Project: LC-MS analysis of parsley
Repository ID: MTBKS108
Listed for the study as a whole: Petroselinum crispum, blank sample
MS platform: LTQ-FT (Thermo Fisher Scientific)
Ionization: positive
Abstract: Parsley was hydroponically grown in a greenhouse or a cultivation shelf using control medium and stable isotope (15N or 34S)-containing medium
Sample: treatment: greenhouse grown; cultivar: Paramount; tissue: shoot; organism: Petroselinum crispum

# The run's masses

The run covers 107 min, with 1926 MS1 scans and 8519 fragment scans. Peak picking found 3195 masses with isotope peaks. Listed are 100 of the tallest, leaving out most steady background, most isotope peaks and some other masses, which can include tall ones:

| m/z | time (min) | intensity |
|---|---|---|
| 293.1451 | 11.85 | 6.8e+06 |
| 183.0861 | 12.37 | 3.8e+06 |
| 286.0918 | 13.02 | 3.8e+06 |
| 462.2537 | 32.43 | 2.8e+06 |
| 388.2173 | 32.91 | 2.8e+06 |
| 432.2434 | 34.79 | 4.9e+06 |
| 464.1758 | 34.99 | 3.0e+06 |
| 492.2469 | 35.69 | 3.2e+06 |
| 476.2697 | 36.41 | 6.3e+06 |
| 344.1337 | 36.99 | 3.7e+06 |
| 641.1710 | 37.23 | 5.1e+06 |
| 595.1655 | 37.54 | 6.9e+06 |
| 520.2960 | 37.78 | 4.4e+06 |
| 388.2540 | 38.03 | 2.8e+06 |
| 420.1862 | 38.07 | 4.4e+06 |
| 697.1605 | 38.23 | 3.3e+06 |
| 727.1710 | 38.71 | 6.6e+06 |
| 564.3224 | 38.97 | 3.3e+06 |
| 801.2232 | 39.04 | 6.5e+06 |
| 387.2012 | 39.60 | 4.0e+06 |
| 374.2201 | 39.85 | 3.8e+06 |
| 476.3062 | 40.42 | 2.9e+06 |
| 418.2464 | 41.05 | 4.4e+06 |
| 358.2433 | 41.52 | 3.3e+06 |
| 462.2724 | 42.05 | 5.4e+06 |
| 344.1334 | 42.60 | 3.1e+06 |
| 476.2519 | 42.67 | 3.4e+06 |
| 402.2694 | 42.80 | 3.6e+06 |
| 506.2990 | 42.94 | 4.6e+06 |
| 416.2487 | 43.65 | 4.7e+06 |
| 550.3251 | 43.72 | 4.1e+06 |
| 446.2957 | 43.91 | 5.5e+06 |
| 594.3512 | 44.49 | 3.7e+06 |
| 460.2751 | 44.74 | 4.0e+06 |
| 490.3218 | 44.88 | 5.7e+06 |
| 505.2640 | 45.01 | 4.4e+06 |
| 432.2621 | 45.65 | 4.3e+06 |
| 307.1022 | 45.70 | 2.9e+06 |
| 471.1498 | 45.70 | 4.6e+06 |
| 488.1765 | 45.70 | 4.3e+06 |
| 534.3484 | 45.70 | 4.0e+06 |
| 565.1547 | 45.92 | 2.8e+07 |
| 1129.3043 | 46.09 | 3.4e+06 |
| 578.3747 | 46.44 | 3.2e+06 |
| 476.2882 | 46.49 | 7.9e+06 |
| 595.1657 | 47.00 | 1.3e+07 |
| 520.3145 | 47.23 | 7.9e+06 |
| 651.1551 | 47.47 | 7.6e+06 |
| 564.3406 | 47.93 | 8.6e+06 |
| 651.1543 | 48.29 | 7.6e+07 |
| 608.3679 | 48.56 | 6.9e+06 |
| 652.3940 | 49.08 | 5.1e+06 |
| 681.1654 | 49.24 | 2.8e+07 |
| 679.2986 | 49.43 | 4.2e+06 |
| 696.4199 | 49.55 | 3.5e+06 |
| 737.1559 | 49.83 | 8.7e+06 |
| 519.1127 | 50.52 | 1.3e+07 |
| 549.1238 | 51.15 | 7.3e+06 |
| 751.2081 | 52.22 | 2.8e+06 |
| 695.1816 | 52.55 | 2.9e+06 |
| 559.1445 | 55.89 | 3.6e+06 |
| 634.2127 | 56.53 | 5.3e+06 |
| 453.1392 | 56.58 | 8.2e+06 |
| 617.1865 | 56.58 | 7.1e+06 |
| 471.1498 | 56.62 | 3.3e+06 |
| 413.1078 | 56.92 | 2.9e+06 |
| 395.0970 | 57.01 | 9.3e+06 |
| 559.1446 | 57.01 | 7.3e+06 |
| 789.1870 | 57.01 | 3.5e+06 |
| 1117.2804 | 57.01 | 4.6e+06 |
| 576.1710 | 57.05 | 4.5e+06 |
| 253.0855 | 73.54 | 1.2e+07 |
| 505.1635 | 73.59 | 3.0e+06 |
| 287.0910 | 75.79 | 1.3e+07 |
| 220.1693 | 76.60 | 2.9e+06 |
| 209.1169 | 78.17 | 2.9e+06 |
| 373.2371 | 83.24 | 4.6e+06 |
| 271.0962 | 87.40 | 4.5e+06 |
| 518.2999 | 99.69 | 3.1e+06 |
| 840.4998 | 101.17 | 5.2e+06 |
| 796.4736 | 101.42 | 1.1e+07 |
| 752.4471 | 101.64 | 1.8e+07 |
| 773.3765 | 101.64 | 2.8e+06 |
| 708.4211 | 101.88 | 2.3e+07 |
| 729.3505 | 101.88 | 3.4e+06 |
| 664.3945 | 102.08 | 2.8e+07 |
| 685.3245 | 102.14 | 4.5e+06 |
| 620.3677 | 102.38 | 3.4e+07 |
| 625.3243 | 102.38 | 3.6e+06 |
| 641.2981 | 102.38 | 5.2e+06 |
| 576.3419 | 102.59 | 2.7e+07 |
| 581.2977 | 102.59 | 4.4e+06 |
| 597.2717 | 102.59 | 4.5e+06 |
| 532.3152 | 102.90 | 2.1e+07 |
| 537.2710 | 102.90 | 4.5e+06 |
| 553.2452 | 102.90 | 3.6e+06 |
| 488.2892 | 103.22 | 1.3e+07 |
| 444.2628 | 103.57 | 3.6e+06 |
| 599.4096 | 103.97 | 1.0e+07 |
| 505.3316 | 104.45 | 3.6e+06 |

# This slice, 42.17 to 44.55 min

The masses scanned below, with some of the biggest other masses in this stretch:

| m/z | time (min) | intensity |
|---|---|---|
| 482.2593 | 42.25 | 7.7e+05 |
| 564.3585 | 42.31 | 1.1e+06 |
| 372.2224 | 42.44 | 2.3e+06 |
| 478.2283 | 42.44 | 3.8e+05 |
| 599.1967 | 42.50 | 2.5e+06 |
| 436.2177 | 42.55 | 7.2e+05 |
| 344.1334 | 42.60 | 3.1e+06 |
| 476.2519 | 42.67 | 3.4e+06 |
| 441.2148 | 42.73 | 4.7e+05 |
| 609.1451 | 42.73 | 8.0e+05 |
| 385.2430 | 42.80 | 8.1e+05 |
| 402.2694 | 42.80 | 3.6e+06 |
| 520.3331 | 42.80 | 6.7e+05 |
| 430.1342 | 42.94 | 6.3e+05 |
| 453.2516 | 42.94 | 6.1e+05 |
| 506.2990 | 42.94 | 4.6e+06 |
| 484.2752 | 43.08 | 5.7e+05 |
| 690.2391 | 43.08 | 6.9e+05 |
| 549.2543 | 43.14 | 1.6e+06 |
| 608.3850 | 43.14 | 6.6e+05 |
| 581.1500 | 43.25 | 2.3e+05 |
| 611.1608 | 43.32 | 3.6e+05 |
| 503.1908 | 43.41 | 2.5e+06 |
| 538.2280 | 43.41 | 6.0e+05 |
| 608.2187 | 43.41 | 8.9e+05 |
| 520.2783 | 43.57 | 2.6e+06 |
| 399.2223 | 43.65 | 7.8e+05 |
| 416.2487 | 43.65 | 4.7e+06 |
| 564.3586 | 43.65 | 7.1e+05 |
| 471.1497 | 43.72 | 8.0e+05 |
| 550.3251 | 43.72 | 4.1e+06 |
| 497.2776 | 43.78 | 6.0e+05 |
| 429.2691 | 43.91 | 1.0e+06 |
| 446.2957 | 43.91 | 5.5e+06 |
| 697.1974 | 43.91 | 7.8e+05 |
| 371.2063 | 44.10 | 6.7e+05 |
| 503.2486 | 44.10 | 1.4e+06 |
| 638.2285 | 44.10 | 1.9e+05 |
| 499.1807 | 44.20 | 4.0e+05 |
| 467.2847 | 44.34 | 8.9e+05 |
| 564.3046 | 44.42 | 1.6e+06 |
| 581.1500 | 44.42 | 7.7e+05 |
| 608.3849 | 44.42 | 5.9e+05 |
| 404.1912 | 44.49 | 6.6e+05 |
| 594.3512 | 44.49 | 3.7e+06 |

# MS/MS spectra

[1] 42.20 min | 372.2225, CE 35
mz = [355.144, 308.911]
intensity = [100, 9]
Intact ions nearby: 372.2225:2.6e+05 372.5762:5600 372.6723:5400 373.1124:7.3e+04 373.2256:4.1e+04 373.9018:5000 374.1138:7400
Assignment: Likely siloxane background ion. A better scan would help confirm this. (p = 0.93)

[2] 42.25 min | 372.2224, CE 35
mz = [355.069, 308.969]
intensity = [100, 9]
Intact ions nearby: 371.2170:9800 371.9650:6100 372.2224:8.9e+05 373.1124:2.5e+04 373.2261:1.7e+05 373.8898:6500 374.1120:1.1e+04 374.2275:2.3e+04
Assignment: Likely siloxane background ion. (p = 0.95)

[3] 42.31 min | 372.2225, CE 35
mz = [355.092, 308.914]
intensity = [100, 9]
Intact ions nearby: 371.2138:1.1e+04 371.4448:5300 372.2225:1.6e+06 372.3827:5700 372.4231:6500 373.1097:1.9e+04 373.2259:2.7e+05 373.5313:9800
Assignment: Likely siloxane background ion. A better scan would help confirm this. (p = 0.93)

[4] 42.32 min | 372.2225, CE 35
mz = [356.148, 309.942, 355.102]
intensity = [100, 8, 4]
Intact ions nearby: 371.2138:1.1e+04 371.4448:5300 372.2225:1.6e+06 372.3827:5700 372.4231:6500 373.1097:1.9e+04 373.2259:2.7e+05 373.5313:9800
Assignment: Likely siloxane background ion. A better scan would help confirm this. (p = 0.93)

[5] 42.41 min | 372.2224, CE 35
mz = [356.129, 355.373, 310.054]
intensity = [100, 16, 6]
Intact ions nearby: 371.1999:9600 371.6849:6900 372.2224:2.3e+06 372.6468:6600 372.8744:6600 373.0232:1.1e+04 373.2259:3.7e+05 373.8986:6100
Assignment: Likely siloxane background ion. A better scan would help confirm this. (p = 0.93)

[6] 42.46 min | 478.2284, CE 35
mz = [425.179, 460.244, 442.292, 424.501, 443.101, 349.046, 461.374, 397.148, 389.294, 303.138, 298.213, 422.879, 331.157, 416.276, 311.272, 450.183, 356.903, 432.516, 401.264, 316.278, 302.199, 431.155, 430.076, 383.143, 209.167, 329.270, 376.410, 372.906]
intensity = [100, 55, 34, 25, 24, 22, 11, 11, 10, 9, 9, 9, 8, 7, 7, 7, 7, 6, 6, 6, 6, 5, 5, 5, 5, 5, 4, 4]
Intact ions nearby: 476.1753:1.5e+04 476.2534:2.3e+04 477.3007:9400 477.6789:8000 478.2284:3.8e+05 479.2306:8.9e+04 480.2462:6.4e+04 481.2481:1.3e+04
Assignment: Tentative composition C21H36NO11+. Much of the strong signal is not assigned to this ion.

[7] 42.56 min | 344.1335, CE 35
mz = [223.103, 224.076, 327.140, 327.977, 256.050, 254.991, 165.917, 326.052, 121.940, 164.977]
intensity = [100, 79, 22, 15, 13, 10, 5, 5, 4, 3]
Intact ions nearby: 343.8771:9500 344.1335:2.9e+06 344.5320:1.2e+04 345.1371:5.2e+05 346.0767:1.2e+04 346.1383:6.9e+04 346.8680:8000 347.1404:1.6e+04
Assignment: Ranked ion formulas (unconfirmed): C16H21ClF2N3O+, score 0.31. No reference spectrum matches.

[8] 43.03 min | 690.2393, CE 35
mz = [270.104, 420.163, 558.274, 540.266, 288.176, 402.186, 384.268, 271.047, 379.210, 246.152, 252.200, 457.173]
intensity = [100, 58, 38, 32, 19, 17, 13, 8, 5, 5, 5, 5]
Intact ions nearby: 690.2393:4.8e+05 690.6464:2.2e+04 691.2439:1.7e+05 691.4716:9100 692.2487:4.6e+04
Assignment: Ranked ion formulas (unconfirmed): C41H35F3N3O2S+, score 0.32. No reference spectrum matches.

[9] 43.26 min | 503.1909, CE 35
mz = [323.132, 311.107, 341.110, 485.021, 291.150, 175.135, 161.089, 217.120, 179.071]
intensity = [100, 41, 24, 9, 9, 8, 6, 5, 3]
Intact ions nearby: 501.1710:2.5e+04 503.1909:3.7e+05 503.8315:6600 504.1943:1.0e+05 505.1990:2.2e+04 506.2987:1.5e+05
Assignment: No confident formula. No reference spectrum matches.

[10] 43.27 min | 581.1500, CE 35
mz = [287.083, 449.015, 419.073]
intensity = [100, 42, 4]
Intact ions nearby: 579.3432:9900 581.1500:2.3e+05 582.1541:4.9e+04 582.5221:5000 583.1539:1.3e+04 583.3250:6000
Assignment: The ion is C26H29O15+. A better scan would help confirm this.

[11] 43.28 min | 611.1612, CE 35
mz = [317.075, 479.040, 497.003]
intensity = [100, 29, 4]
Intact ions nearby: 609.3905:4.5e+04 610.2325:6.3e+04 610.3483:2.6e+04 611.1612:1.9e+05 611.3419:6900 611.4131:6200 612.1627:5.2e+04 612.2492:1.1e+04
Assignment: The ion is C27H31O16+. A better scan would help confirm this.

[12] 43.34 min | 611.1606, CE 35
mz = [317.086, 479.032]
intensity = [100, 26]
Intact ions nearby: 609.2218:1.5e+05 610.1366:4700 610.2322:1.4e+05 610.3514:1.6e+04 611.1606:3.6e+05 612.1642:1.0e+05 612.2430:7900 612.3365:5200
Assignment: The ion is C27H31O16+. A better scan would help confirm this. (p = 0.94).
Fragment ions: 317.086 C13H17O9+

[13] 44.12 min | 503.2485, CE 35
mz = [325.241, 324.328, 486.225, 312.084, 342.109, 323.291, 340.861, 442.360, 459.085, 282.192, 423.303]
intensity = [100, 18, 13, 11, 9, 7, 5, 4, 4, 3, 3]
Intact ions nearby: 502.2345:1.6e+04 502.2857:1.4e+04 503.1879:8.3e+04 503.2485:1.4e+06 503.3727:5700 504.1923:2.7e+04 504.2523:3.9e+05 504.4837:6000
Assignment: Ranked ion formulas (unconfirmed): C25H35N4O7+, score 0.23. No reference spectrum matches.

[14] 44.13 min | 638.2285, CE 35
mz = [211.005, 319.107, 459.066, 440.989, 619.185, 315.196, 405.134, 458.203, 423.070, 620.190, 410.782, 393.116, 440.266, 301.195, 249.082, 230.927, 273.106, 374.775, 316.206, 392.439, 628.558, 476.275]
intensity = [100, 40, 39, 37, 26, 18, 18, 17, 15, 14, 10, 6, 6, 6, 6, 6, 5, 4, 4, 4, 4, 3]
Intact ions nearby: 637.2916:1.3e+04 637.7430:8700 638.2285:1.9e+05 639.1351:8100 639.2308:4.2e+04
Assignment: Tentative composition C26H40NO17+. A better scan would help confirm this. Much of the strong signal is not assigned to this ion.

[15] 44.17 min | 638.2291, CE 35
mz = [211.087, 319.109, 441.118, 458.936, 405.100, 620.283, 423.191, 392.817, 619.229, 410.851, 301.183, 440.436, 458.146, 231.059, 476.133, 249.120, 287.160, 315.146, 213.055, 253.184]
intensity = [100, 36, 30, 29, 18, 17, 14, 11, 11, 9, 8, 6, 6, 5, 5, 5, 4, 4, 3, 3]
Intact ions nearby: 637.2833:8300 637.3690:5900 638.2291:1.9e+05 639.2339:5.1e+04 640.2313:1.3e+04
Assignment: Tentative composition C26H40NO17+. A better scan would help confirm this. Much of the strong signal is not assigned to this ion.

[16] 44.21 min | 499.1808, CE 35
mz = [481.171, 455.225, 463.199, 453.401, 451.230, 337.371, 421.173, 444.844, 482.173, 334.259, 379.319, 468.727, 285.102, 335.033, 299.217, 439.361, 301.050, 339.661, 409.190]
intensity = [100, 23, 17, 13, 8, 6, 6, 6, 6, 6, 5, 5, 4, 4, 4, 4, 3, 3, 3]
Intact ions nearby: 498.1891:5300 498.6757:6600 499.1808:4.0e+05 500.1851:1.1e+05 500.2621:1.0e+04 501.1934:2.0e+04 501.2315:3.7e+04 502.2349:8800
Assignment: Mass differences fit H2O to 481.171. No confident formula. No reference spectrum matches.

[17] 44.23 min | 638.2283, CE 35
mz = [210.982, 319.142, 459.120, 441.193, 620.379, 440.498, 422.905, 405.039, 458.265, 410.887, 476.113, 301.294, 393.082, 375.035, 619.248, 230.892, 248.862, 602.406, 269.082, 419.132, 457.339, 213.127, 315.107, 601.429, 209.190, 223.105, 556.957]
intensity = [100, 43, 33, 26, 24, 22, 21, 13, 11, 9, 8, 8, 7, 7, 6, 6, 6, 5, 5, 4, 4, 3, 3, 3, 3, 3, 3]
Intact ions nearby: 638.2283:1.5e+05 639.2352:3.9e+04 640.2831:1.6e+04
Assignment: Tentative composition C26H40NO17+. A better scan would help confirm this. Much of the strong signal is not assigned to this ion.

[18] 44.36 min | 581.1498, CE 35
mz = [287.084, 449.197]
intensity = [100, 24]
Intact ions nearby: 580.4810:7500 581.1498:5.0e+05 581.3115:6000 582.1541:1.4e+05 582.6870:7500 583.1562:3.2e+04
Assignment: The ion is C26H29O15+. A better scan would help confirm this.

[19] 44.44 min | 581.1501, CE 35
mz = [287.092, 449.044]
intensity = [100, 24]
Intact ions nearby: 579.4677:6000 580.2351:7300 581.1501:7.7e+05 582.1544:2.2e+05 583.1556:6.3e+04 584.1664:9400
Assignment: Tentative composition C26H29O15+. A better scan would help confirm this. (p = 0.81).
Fragment ions: 287.092 C16H15O5+

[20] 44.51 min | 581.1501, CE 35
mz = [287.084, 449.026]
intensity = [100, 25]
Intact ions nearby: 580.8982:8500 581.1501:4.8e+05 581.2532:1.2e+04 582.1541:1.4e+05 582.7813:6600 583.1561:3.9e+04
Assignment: The ion is C26H29O15+. A better scan would help confirm this. (p = 0.90).
Structure candidates for C26H29O15 [M]+, most likely first: Cyanidine-3-O-sambubioside, OCC1OC(Oc2cc3c(O)cc(O)cc3[o+]c2-c2ccc(O)c(O)c2)C(OC2OCC(O)C(O)C2O)C(O)C1O: 0.29 | OCC1OC(OC2C(CO)OC(Oc3cc4c(O)cc(O)cc4[o+]c3-c3ccc(O)c(O)c3)C(O)C2O)C(O)C1O: 0.05 | OCC1OC(Oc2cc3c(O)cc(O)cc3[o+]c2-c2ccc(O)c(O)c2)C(O)C(O)C1OC1OCC(O)C(O)C1O: 0.03 | OCC1OC(Oc2cc3c(OC4OC(CO)C(O)C(O)C4O)cc(O)cc3[o+]c2-c2ccc(O)c(O)c2)C(O)C1O: 0.03 | not listed: 0.60

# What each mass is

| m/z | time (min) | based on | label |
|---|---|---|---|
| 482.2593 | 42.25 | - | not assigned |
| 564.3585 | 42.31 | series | likely an ethoxylated polymer, one of a series 44.026 Da apart in neutral mass |
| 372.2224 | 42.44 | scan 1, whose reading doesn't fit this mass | likely an ethoxylated polymer, one of a series 44.026 Da apart in neutral mass |
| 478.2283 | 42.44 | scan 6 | tentatively C21H36NO11+ (the spectrum may be mixed) |
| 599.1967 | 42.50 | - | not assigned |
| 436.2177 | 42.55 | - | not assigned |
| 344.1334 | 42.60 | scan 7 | not assigned |
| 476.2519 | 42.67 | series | likely an ethoxylated polymer, one of a series 44.026 Da apart in neutral mass |
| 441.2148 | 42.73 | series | likely an ethoxylated polymer, one of a series 44.026 Da apart in neutral mass |
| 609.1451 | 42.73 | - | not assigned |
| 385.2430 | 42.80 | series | likely an ethoxylated polymer, one of a series 44.026 Da apart in neutral mass |
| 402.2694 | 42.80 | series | likely an ethoxylated polymer, one of a series 44.026 Da apart in neutral mass |
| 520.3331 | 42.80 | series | likely an ethoxylated polymer, one of a series 44.026 Da apart in neutral mass |
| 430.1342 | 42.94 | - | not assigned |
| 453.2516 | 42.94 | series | likely an ethoxylated polymer, one of a series 44.026 Da apart in neutral mass |
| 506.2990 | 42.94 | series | likely an ethoxylated polymer, one of a series 44.026 Da apart in neutral mass |
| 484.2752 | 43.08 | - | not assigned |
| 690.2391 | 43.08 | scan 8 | not assigned |
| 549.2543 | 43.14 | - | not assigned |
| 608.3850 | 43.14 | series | likely an ethoxylated polymer, one of a series 44.026 Da apart in neutral mass |
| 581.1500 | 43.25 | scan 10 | probably C26H29O15+ |
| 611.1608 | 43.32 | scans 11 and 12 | probably C27H31O16+ |
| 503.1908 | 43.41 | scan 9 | not assigned |
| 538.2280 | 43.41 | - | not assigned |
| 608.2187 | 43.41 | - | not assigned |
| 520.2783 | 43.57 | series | likely an ethoxylated polymer, one of a series 44.026 Da apart in neutral mass |
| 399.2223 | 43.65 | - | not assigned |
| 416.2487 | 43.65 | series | likely an ethoxylated polymer, one of a series 44.026 Da apart in neutral mass |
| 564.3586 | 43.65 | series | likely an ethoxylated polymer, one of a series 44.026 Da apart in neutral mass |
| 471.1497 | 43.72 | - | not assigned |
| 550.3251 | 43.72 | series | likely an ethoxylated polymer, one of a series 44.026 Da apart in neutral mass |
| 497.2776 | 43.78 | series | likely an ethoxylated polymer, one of a series 44.026 Da apart in neutral mass |
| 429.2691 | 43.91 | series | likely an ethoxylated polymer, one of a series 44.026 Da apart in neutral mass |
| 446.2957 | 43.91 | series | likely an ethoxylated polymer, one of a series 44.026 Da apart in neutral mass |
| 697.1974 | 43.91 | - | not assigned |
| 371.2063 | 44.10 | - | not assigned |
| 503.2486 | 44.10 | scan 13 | not assigned |
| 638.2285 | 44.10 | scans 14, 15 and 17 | tentatively C26H40NO17+ (the spectrum may be mixed) |
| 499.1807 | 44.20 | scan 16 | not assigned |
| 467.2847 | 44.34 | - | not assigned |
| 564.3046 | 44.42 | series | likely an ethoxylated polymer, one of a series 44.026 Da apart in neutral mass |
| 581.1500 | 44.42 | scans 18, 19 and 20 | probably C26H29O15+ |
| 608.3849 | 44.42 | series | likely an ethoxylated polymer, one of a series 44.026 Da apart in neutral mass |
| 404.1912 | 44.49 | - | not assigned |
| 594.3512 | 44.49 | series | likely an ethoxylated polymer, one of a series 44.026 Da apart in neutral mass |